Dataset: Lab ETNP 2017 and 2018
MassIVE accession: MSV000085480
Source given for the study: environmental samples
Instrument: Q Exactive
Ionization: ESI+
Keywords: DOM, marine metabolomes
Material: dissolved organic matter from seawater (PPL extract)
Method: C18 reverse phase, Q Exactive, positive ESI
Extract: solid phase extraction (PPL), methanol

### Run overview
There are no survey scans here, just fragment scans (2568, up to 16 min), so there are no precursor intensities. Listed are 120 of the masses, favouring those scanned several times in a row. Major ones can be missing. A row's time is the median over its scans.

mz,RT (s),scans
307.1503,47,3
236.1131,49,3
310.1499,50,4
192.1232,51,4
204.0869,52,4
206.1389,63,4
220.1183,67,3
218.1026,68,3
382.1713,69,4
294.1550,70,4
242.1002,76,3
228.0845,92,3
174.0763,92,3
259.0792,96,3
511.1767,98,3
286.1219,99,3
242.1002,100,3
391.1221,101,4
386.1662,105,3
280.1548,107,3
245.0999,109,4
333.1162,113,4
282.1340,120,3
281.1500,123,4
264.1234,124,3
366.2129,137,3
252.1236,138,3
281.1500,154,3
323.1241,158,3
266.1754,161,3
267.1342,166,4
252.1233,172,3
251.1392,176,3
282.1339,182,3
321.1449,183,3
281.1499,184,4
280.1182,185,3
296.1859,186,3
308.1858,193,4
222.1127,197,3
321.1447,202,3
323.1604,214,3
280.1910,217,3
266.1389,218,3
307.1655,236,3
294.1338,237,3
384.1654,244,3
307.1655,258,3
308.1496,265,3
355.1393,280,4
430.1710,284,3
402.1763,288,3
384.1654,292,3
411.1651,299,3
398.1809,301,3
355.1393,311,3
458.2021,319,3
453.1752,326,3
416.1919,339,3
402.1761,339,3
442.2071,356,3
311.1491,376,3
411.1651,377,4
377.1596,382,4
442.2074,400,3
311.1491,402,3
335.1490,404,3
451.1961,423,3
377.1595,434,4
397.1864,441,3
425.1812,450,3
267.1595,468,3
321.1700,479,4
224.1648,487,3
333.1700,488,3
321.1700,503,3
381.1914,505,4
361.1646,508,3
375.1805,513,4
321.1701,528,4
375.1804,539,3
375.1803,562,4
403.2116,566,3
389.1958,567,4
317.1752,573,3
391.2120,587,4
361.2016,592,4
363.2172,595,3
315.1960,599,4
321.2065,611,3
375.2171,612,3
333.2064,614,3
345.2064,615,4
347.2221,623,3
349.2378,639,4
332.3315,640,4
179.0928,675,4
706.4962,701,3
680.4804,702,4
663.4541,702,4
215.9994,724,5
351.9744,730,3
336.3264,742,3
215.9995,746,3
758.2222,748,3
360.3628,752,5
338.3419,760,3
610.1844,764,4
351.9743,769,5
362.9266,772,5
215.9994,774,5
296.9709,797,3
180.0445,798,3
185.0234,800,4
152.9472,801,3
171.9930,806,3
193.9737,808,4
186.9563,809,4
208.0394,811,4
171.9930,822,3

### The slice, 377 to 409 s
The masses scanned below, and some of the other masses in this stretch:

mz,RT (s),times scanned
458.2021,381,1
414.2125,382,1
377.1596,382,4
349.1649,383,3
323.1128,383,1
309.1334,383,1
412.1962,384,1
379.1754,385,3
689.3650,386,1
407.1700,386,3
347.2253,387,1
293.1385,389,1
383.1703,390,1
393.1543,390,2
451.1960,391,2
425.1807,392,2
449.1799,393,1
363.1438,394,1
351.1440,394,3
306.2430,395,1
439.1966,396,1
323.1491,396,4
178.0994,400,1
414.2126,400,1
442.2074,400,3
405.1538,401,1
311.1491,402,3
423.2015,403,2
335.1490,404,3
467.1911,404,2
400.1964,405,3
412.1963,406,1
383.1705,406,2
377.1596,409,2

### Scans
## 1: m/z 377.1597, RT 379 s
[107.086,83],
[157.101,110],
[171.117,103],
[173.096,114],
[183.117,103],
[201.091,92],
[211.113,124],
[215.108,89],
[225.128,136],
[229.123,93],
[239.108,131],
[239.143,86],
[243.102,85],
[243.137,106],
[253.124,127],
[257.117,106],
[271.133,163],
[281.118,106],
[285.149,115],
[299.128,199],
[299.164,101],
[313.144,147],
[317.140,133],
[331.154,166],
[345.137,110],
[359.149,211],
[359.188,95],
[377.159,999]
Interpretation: Ion formula C20H25O7+; adduct and structure open. Confidence 1.00.
Peak formulas, by exact mass: m/z 377.159 precursor; m/z 359.149 C20H23O6+ (H2O lost); m/z 331.154 C19H23O5+ (CH2O2 lost); m/z 313.144 C19H21O4+ (CH2O2 + H2O lost); m/z 299.164 C19H23O3+ (CH2O4 lost); m/z 299.128 C18H19O4+ (C2H6O3 lost); m/z 285.149 C18H21O3+ (C2H4O4 lost); m/z 281.118 C18H17O3+; m/z 271.133 C17H19O3+ (C3H6O4 lost); m/z 257.117 C16H17O3+ (C4H8O4 lost); m/z 253.124 C17H17O2+ (C3H8O5 lost); m/z 243.102 C15H15O3+ (C5H10O4 lost); m/z 239.143 C17H19O+ (C3H6O6 lost); m/z 229.123 C15H17O2+ (C5H8O5 lost); m/z 225.128 C16H17O+ (C4H8O6 lost); m/z 215.108 C14H15O2+ (C6H10O5 lost); m/z 211.113 C15H15O+ (C5H10O6 lost); m/z 201.091 C13H13O2+ (C7H12O5 lost); m/z 183.117 C14H15+ (C6H10O7 lost); m/z 173.096 C12H13O+; m/z 171.117 C13H15+; m/z 157.101 C12H13+; m/z 107.086 C8H11+

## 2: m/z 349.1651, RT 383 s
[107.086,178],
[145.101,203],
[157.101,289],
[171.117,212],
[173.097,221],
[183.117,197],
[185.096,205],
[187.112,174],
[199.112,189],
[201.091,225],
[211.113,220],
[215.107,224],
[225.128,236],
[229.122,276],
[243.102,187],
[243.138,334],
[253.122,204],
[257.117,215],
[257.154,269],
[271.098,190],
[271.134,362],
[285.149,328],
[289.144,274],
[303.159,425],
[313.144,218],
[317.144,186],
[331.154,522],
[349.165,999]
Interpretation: Ion formula C19H25O6+; adduct and structure open. Confidence 1.00.
Peak formulas, by exact mass: m/z 349.165 precursor; m/z 331.154 C19H23O5+ (H2O lost); m/z 313.144 C19H21O4+ (2 H2O lost); m/z 303.159 C18H23O4+ (CH2O2 lost); m/z 289.144 C17H21O4+ (C2H4O2 lost); m/z 285.149 C18H21O3+ (CH2O2 + H2O lost); m/z 271.134 C17H19O3+ (C2H6O3 lost); m/z 271.098 C16H15O4+; m/z 257.154 C17H21O2+ (C2H4O4 lost); m/z 253.122 C17H17O2+; m/z 243.138 C16H19O2+ (C3H6O4 lost); m/z 243.102 C15H15O3+ (C4H10O3 lost); m/z 229.122 C15H17O2+ (C4H8O4 lost); m/z 225.128 C16H17O+ (C3H8O5 lost); m/z 215.107 C14H15O2+ (C5H10O4 lost); m/z 211.113 C15H15O+ (C4H10O5 lost); m/z 201.091 C13H13O2+ (C6H12O4 lost); m/z 199.112 C14H15O+ (C5H10O5 lost); m/z 187.112 C13H15O+ (C6H10O5 lost); m/z 185.096 C13H13O+ (C6H12O5 lost); m/z 183.117 C14H15+ (C5H10O6 lost); m/z 173.097 C12H13O+ (C7H12O5 lost); m/z 171.117 C13H15+ (C6H10O6 lost); m/z 157.101 C12H13+ (C7H12O6 lost); m/z 145.101 C11H13+; m/z 107.086 C8H11+

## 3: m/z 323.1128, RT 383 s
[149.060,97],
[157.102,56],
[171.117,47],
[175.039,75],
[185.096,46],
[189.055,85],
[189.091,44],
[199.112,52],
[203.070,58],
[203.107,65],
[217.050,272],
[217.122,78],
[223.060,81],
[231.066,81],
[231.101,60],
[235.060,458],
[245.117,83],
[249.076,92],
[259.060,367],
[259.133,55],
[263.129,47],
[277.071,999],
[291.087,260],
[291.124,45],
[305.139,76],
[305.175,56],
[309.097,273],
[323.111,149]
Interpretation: Ion C16H19O7+, likely [M+H]+ of C16H18O7; structure open. Confidence 0.88.
Peak formulas, by exact mass: m/z 323.111 precursor; m/z 309.097 C15H17O7+ (CH2 lost); m/z 291.087 C15H15O6+ (CH4O lost); m/z 277.071 C14H13O6+ (C2H6O lost); m/z 259.060 C14H11O5+; m/z 249.076 C13H13O5+ (C3H6O2 lost); m/z 245.117 C15H17O3+ (CH2O4 lost); m/z 235.060 C12H11O5+ (C4H8O2 lost); m/z 231.101 C14H15O3+ (C2H4O4 lost); m/z 231.066 C13H11O4+ (C3H8O3 lost); m/z 223.060 C11H11O5+ (C5H8O2 lost); m/z 217.122 C14H17O2+ (C2H2O5 lost); m/z 217.050 C12H9O4+ (C4H10O3 lost); m/z 203.107 C13H15O2+ (C3H4O5 lost); m/z 203.070 C12H11O3+ (C4H8O4 lost); m/z 199.112 C14H15O+ (C2H4O6 lost); m/z 189.091 C12H13O2+ (C4H6O5 lost); m/z 189.055 C11H9O3+ (C5H10O4 lost); m/z 185.096 C13H13O+ (C3H6O6 lost); m/z 175.039 C10H7O3+ (C6H12O4 lost); m/z 171.117 C13H15+ (C3H4O7 lost); m/z 157.102 C12H13+ (C4H6O7 lost); m/z 149.060 C9H9O2+ (C7H10O5 lost)

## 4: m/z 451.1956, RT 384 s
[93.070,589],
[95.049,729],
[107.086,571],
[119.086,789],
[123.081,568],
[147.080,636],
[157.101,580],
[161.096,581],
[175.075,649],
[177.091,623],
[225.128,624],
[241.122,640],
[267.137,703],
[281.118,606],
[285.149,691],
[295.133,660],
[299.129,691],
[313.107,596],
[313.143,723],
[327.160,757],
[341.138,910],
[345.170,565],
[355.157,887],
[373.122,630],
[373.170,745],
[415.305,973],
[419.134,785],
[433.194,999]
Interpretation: Ion C23H31O9+, likely [M+H]+ of C23H30O9; structure open. A better scan would help confirm this. Confidence 0.74.
Peak formulas, by exact mass: m/z 345.170 C20H25O5+ (C3H6O4 lost); m/z 341.138 C20H21O5+; m/z 327.160 C20H23O4+ (C3H8O5 lost); m/z 313.143 C19H21O4+ (C4H10O5 lost); m/z 299.129 C18H19O4+ (C5H12O5 lost); m/z 285.149 C18H21O3+ (C5H10O6 lost); m/z 241.122 C16H17O2+; m/z 225.128 C16H17O+; m/z 177.091 C11H13O2+; m/z 175.075 C11H11O2+; m/z 161.096 C11H13O+; m/z 157.101 C12H13+; m/z 147.080 C10H11O+; m/z 123.081 C8H11O+; m/z 119.086 C9H11+; m/z 107.086 C8H11+; m/z 95.049 C6H7O+; m/z 93.070 C7H9+

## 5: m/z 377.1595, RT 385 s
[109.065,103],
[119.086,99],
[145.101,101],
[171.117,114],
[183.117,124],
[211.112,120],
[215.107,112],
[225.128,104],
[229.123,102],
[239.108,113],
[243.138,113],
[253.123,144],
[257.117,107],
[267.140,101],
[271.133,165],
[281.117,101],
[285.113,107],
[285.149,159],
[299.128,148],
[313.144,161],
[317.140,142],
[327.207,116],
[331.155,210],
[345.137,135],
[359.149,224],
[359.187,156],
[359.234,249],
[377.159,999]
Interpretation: Ion formula C20H25O7+; adduct and structure open. Confidence 1.00.
Peak formulas, by exact mass: m/z 377.159 precursor; m/z 359.149 C20H23O6+ (H2O lost); m/z 331.155 C19H23O5+ (CH2O2 lost); m/z 317.140 C18H21O5+ (C2H4O2 lost); m/z 313.144 C19H21O4+ (CH2O2 + H2O lost); m/z 299.128 C18H19O4+ (C2H6O3 lost); m/z 285.149 C18H21O3+ (C2H4O4 lost); m/z 285.113 C17H17O4+ (C3H8O3 lost); m/z 281.117 C18H17O3+; m/z 271.133 C17H19O3+ (C3H6O4 lost); m/z 257.117 C16H17O3+ (C4H8O4 lost); m/z 253.123 C17H17O2+ (C3H8O5 lost); m/z 243.138 C16H19O2+ (C4H6O5 lost); m/z 239.108 C16H15O2+ (C4H10O5 lost); m/z 229.123 C15H17O2+ (C5H8O5 lost); m/z 225.128 C16H17O+ (C4H8O6 lost); m/z 215.107 C14H15O2+ (C6H10O5 lost); m/z 211.112 C15H15O+ (C5H10O6 lost); m/z 183.117 C14H15+ (C6H10O7 lost); m/z 171.117 C13H15+; m/z 145.101 C11H13+; m/z 119.086 C9H11+; m/z 109.065 C7H9O+

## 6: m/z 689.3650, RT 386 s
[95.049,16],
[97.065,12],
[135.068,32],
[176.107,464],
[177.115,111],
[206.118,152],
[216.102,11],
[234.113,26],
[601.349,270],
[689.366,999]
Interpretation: Ranked ion formulas (unconfirmed): C36H53N2O11+ 0.21.

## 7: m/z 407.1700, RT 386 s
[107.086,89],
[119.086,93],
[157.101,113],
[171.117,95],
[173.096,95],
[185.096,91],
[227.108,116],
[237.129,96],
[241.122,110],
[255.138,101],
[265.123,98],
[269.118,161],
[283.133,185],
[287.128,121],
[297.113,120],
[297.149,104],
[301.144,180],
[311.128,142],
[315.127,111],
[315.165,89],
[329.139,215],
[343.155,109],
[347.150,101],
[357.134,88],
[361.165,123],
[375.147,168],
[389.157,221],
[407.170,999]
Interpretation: Ion C21H27O8+, likely [M+H]+ of C21H26O8; structure open. Confidence 0.92.
Peak formulas, by exact mass: m/z 407.170 precursor; m/z 361.165 C20H25O6+ (CH2O2 lost); m/z 357.134 C20H21O6+; m/z 347.150 C19H23O6+ (C2H4O2 lost); m/z 343.155 C20H23O5+ (CH2O2 + H2O lost); m/z 329.139 C19H21O5+ (C2H6O3 lost); m/z 311.128 C19H19O4+; m/z 301.144 C18H21O4+ (C3H6O4 lost); m/z 297.149 C19H21O3+ (C2H6O5 lost); m/z 297.113 C18H17O4+; m/z 287.128 C17H19O4+ (C4H8O4 lost); m/z 283.133 C18H19O3+ (C3H8O5 lost); m/z 269.118 C17H17O3+ (C4H10O5 lost); m/z 265.123 C18H17O2+; m/z 255.138 C17H19O2+ (C4H8O6 lost); m/z 241.122 C16H17O2+ (C5H10O6 lost); m/z 237.129 C17H17O+ (C4H10O7 lost); m/z 227.108 C15H15O2+ (C6H12O6 lost); m/z 185.096 C13H13O+; m/z 173.096 C12H13O+; m/z 171.117 C13H15+; m/z 157.101 C12H13+; m/z 119.086 C9H11+; m/z 107.086 C8H11+

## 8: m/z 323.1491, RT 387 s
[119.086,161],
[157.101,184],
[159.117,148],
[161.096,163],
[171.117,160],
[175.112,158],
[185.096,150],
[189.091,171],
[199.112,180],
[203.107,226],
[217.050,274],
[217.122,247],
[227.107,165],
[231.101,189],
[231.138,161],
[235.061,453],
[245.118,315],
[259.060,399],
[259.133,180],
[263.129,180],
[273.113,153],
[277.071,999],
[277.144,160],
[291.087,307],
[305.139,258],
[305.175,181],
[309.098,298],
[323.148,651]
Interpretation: Ion C17H23O6+, likely [M+H]+ of C17H22O6; structure open. Confidence 0.86.
Peak formulas, by exact mass: m/z 323.148 precursor; m/z 305.139 C17H21O5+ (H2O lost); m/z 277.144 C16H21O4+ (CH2O2 lost); m/z 273.113 C16H17O4+; m/z 263.129 C15H19O4+ (C2H4O2 lost); m/z 259.133 C16H19O3+ (CH2O2 + H2O lost); m/z 245.118 C15H17O3+ (C2H6O3 lost); m/z 235.061 C12H11O5+ (C5H12O lost); m/z 231.138 C15H19O2+ (C2H4O4 lost); m/z 231.101 C14H15O3+ (C3H8O3 lost); m/z 227.107 C15H15O2+; m/z 217.122 C14H17O2+ (C3H6O4 lost); m/z 203.107 C13H15O2+ (C4H8O4 lost); m/z 199.112 C14H15O+ (C3H8O5 lost); m/z 189.091 C12H13O2+ (C5H10O4 lost); m/z 185.096 C13H13O+ (C4H10O5 lost); m/z 175.112 C12H15O+ (C5H8O5 lost); m/z 171.117 C13H15+ (C4H8O6 lost); m/z 161.096 C11H13O+ (C6H10O5 lost); m/z 159.117 C12H15+ (C5H8O6 lost); m/z 157.101 C12H13+ (C5H10O6 lost); m/z 119.086 C9H11+

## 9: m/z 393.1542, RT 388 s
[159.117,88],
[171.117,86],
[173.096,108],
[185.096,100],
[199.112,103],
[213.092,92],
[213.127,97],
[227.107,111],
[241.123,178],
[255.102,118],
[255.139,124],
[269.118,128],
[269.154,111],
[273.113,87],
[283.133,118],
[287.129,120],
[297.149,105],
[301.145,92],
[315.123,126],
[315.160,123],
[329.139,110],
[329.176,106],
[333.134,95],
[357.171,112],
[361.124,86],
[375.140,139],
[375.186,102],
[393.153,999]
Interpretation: Ion C20H25O8+, likely [M+H]+ of C20H24O8; structure open. Confidence 0.85.
Peak formulas, by exact mass: m/z 393.153 precursor; m/z 333.134 C18H21O6+ (C2H4O2 lost); m/z 329.139 C19H21O5+ (CH2O2 + H2O lost); m/z 315.160 C19H23O4+ (CH2O4 lost); m/z 315.123 C18H19O5+ (C2H6O3 lost); m/z 301.145 C18H21O4+ (C2H4O4 lost); m/z 297.149 C19H21O3+ (CH4O5 lost); m/z 287.129 C17H19O4+ (C3H6O4 lost); m/z 283.133 C18H19O3+ (C2H6O5 lost); m/z 273.113 C16H17O4+ (C4H8O4 lost); m/z 269.154 C18H21O2+ (C2H4O6 lost); m/z 269.118 C17H17O3+ (C3H8O5 lost); m/z 255.139 C17H19O2+ (C3H6O6 lost); m/z 255.102 C16H15O3+ (C4H10O5 lost); m/z 241.123 C16H17O2+ (C4H8O6 lost); m/z 227.107 C15H15O2+ (C5H10O6 lost); m/z 213.127 C15H17O+ (C5H8O7 lost); m/z 213.092 C14H13O2+ (C6H12O6 lost); m/z 199.112 C14H15O+ (C6H10O7 lost); m/z 185.096 C13H13O+; m/z 173.096 C12H13O+; m/z 171.117 C13H15+; m/z 159.117 C12H15+

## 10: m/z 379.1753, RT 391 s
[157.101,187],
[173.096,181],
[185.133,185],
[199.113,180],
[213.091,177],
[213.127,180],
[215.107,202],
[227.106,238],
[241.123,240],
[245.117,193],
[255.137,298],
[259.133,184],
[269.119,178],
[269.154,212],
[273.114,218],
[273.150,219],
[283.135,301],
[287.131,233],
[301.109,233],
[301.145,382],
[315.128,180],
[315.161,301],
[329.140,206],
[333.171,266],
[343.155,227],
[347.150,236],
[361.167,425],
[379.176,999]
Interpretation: Ion C20H27O7+, likely [M+H]+ of C20H26O7; structure open. Confidence 0.88.
Peak formulas, by exact mass: m/z 379.176 precursor; m/z 347.150 C19H23O6+ (CH4O lost); m/z 343.155 C20H23O5+ (2 H2O lost); m/z 333.171 C19H25O5+ (CH2O2 lost); m/z 301.145 C18H21O4+ (C2H6O3 lost); m/z 273.150 C17H21O3+ (C3H6O4 lost); m/z 269.154 C18H21O2+ (C2H6O5 lost); m/z 259.133 C16H19O3+ (C4H8O4 lost); m/z 255.137 C17H19O2+ (C3H8O5 lost); m/z 245.117 C15H17O3+ (C5H10O4 lost); m/z 241.123 C16H17O2+ (C4H10O5 lost); m/z 227.106 C15H15O2+ (C5H12O5 lost); m/z 215.107 C14H15O2+ (C6H12O5 lost); m/z 213.127 C15H17O+ (C5H10O6 lost); m/z 213.091 C14H13O2+ (C6H14O5 lost); m/z 199.113 C14H15O+ (C6H12O6 lost); m/z 185.133 C14H17+ (C6H10O7 lost); m/z 173.096 C12H13O+; m/z 157.101 C12H13+

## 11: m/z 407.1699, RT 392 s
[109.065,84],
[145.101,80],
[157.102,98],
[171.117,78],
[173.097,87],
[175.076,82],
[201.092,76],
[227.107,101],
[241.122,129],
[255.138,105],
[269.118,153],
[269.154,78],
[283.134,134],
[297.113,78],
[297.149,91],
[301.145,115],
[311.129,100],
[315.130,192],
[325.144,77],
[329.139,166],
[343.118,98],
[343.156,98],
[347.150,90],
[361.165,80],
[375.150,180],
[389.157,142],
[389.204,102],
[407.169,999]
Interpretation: Ion C21H27O8+, likely [M+H]+ of C21H26O8; structure open. Confidence 0.85.
Peak formulas, by exact mass: m/z 407.169 precursor; m/z 361.165 C20H25O6+ (CH2O2 lost); m/z 347.150 C19H23O6+ (C2H4O2 lost); m/z 343.156 C20H23O5+ (CH2O2 + H2O lost); m/z 343.118 C19H19O6+; m/z 329.139 C19H21O5+ (C2H6O3 lost); m/z 325.144 C20H21O4+; m/z 311.129 C19H19O4+; m/z 301.145 C18H21O4+ (C3H6O4 lost); m/z 297.149 C19H21O3+ (C2H6O5 lost); m/z 297.113 C18H17O4+; m/z 283.134 C18H19O3+ (C3H8O5 lost); m/z 269.154 C18H21O2+ (C3H6O6 lost); m/z 269.118 C17H17O3+ (C4H10O5 lost); m/z 255.138 C17H19O2+ (C4H8O6 lost); m/z 241.122 C16H17O2+ (C5H10O6 lost); m/z 227.107 C15H15O2+ (C6H12O6 lost); m/z 201.092 C13H13O2+; m/z 175.076 C11H11O2+; m/z 173.097 C12H13O+; m/z 171.117 C13H15+; m/z 157.102 C12H13+; m/z 145.101 C11H13+; m/z 109.065 C7H9O+

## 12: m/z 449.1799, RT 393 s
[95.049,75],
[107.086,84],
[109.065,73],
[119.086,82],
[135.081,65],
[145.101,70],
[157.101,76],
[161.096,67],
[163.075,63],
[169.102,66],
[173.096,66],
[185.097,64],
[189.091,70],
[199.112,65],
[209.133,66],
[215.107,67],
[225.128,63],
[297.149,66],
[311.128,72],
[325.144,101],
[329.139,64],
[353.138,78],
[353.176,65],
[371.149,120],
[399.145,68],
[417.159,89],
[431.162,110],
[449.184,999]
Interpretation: Tentative composition C23H29O9+. A better scan would help confirm this. Confidence 0.85.
Peak formulas, by exact mass: m/z 449.184 precursor; m/z 399.145 C22H23O7+; m/z 371.149 C21H23O6+ (C2H6O3 lost); m/z 353.176 C22H25O4+ (CH4O5 lost); m/z 353.138 C21H21O5+; m/z 329.139 C19H21O5+ (C4H8O4 lost); m/z 325.144 C20H21O4+ (C3H8O5 lost); m/z 311.128 C19H19O4+ (C4H10O5 lost); m/z 297.149 C19H21O3+ (C4H8O6 lost); m/z 225.128 C16H17O+; m/z 215.107 C14H15O2+; m/z 209.133 C16H17+; m/z 199.112 C14H15O+; m/z 189.091 C12H13O2+; m/z 185.097 C13H13O+; m/z 173.096 C12H13O+; m/z 169.102 C13H13+; m/z 163.075 C10H11O2+; m/z 161.096 C11H13O+; m/z 157.101 C12H13+; m/z 145.101 C11H13+; m/z 135.081 C9H11O+; m/z 119.086 C9H11+; m/z 109.065 C7H9O+; m/z 107.086 C8H11+; m/z 95.049 C6H7O+

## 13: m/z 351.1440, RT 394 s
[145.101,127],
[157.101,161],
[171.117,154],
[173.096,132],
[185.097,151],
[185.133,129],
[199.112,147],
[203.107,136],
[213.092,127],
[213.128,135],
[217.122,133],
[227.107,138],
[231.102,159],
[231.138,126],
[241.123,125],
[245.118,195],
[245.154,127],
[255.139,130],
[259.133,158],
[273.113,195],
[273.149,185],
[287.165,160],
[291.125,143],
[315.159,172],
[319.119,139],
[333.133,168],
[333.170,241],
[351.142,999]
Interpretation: Ion C18H23O7+, likely [M+H]+ of C18H22O7; structure open. Confidence 0.88.
Peak formulas, by exact mass: m/z 351.142 precursor; m/z 333.133 C18H21O6+ (H2O lost); m/z 319.119 C17H19O6+ (CH4O lost); m/z 273.149 C17H21O3+ (CH2O4 lost); m/z 273.113 C16H17O4+ (C2H6O3 lost); m/z 259.133 C16H19O3+ (C2H4O4 lost); m/z 255.139 C17H19O2+ (CH4O5 lost); m/z 245.154 C16H21O2+ (C2H2O5 lost); m/z 245.118 C15H17O3+ (C3H6O4 lost); m/z 241.123 C16H17O2+ (C2H6O5 lost); m/z 231.138 C15H19O2+ (C3H4O5 lost); m/z 231.102 C14H15O3+ (C4H8O4 lost); m/z 227.107 C15H15O2+ (C3H8O5 lost); m/z 213.128 C15H17O+ (C3H6O6 lost); m/z 213.092 C14H13O2+ (C4H10O5 lost); m/z 203.107 C13H15O2+ (C5H8O5 lost); m/z 199.112 C14H15O+ (C4H8O6 lost); m/z 185.133 C14H17+ (C4H6O7 lost); m/z 185.097 C13H13O+ (C5H10O6 lost); m/z 173.096 C12H13O+ (C6H10O6 lost); m/z 171.117 C13H15+ (C5H8O7 lost); m/z 157.101 C12H13+ (C6H10O7 lost); m/z 145.101 C11H13+

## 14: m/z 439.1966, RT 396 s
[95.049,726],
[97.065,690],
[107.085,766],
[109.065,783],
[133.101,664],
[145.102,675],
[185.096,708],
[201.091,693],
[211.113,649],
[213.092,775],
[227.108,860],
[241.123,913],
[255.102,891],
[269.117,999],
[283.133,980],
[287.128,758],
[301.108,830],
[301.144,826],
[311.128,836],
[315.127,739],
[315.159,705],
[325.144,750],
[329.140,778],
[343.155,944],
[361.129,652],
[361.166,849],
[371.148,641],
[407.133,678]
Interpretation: Reads as calcium adduct ion (CaC18H38NO6Cl+). Confidence 0.61.

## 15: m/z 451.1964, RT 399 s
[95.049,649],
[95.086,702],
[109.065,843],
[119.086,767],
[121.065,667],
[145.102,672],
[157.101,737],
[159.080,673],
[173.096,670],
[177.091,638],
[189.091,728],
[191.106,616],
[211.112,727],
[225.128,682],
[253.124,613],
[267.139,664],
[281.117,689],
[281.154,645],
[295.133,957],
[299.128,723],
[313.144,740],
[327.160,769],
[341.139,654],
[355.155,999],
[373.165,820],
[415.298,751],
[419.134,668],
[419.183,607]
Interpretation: Tentative composition C23H31O9+. Confidence 0.81.
Peak formulas, by exact mass: m/z 373.165 C21H25O6+ (C2H6O3 lost); m/z 355.155 C21H23O5+; m/z 341.139 C20H21O5+; m/z 327.160 C20H23O4+ (C3H8O5 lost); m/z 313.144 C19H21O4+ (C4H10O5 lost); m/z 299.128 C18H19O4+ (C5H12O5 lost); m/z 281.154 C19H21O2+ (C4H10O7 lost); m/z 267.139 C18H19O2+ (C5H12O7 lost); m/z 225.128 C16H17O+; m/z 211.112 C15H15O+; m/z 191.106 C12H15O2+; m/z 189.091 C12H13O2+; m/z 177.091 C11H13O2+; m/z 173.096 C12H13O+; m/z 159.080 C11H11O+; m/z 157.101 C12H13+; m/z 145.102 C11H13+; m/z 121.065 C8H9O+; m/z 119.086 C9H11+; m/z 109.065 C7H9O+; m/z 95.086 C7H11+; m/z 95.049 C6H7O+

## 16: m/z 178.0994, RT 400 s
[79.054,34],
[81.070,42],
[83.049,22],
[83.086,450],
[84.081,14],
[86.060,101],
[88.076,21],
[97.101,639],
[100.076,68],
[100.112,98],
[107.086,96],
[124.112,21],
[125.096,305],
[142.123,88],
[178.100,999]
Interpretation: Tentatively 8-chlorooctanamide, NC(=O)CCCCCCCCl (C8H16ClNO, [M+H]+). Confidence 0.64. Class: Fatty Acyls.
Chance of each structure for C8H16ClNO [M+H]+: 8-chlorooctanamide, NC(=O)CCCCCCCCl: 0.64; none of these: 0.36
Peak formulas, by exact mass: m/z 178.100 precursor; m/z 142.123 C8H16NO+ (HCl lost); m/z 100.112 C6H14N+ (C2H3ClO lost); m/z 100.076 C5H10NO+ (C3H7Cl lost); m/z 97.101 C7H13+ (CH4ClNO lost); m/z 86.060 C4H8NO+ (C4H9Cl lost); m/z 83.086 C6H11+ (C2H6ClNO lost); m/z 81.070 C6H9+; m/z 79.054 C6H7+

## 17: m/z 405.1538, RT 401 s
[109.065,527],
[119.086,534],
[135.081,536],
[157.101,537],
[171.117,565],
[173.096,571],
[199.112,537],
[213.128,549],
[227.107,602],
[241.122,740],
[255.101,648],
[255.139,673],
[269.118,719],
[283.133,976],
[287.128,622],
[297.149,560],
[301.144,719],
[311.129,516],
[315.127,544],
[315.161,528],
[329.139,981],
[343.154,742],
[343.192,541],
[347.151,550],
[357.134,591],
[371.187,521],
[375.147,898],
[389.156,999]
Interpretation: Reads as calcium adduct ion (CaC15H29N2O8+). Confidence 0.68.

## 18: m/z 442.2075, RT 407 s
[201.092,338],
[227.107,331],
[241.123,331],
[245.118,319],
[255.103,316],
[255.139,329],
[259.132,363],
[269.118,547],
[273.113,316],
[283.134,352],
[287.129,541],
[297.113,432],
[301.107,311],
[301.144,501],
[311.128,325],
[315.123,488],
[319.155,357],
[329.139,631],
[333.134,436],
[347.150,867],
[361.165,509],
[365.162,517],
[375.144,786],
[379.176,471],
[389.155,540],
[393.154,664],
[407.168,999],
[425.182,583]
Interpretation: Ion C21H32NO9+, likely [M+NH4]+ of C21H28O9; structure open. Confidence 0.97.
Peak formulas, by exact mass: m/z 425.182 C21H29O9+ (NH3 lost); m/z 393.154 C20H25O8+; m/z 379.176 C20H27O7+ (CH5NO2 lost); m/z 375.144 C20H23O7+; m/z 361.165 C20H25O6+; m/z 347.150 C19H23O6+; m/z 333.134 C18H21O6+; m/z 329.139 C19H21O5+; m/z 319.155 C18H23O5+ (C3H9NO4 lost); m/z 315.123 C18H19O5+; m/z 311.128 C19H19O4+; m/z 301.144 C18H21O4+; m/z 297.113 C18H17O4+; m/z 283.134 C18H19O3+; m/z 245.118 C15H17O3+ (C6H15NO6 lost); m/z 241.123 C16H17O2+; m/z 227.107 C15H15O2+; m/z 201.092 C13H13O2+

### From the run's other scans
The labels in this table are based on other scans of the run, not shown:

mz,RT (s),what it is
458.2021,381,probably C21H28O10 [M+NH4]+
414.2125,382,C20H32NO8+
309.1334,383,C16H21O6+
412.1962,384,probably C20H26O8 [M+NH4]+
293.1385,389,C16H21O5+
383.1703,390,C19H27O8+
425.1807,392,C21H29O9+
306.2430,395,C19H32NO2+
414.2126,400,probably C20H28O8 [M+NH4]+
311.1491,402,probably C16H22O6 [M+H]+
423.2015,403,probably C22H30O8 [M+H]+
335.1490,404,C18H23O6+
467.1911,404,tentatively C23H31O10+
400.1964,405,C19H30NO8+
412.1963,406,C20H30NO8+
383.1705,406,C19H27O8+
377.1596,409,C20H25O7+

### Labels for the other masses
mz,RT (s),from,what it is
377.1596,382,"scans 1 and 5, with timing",probably [M+H-H2O]+ of the molecule that gives 412.1962 (C20H26O8)
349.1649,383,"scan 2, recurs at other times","C19H25O6+ (perhaps background, or a peak's tail)"
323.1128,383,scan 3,probably C16H18O7 [M+H]+
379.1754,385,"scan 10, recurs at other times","probably C20H26O7 [M+H]+ (perhaps background, or a peak's tail)"
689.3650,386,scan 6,unknown
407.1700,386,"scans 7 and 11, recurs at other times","probably C21H26O8 [M+H]+ (perhaps background, or a peak's tail)"
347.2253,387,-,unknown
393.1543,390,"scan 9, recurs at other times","probably C20H24O8 [M+H]+ (perhaps background, or a peak's tail)"
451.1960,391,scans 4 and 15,probably C23H30O9 [M+H]+
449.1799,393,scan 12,tentatively C23H29O9+
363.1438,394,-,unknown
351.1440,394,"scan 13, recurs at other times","probably C18H22O7 [M+H]+ (perhaps background, or a peak's tail)"
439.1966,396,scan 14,probably a calcium adduct ion
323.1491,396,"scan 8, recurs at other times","probably C17H22O6 [M+H]+ (perhaps background, or a peak's tail)"
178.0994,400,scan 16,"tentatively 8-chlorooctanamide, C8H16ClNO [M+H]+"
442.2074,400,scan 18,probably C21H28O9 [M+NH4]+
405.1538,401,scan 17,probably a calcium adduct ion

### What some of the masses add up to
- At 384 s, 2 masses probably come from one molecule, C20H26O8: 412.1962 [M+NH4]+ and 377.1596 [M+H-H2O]+.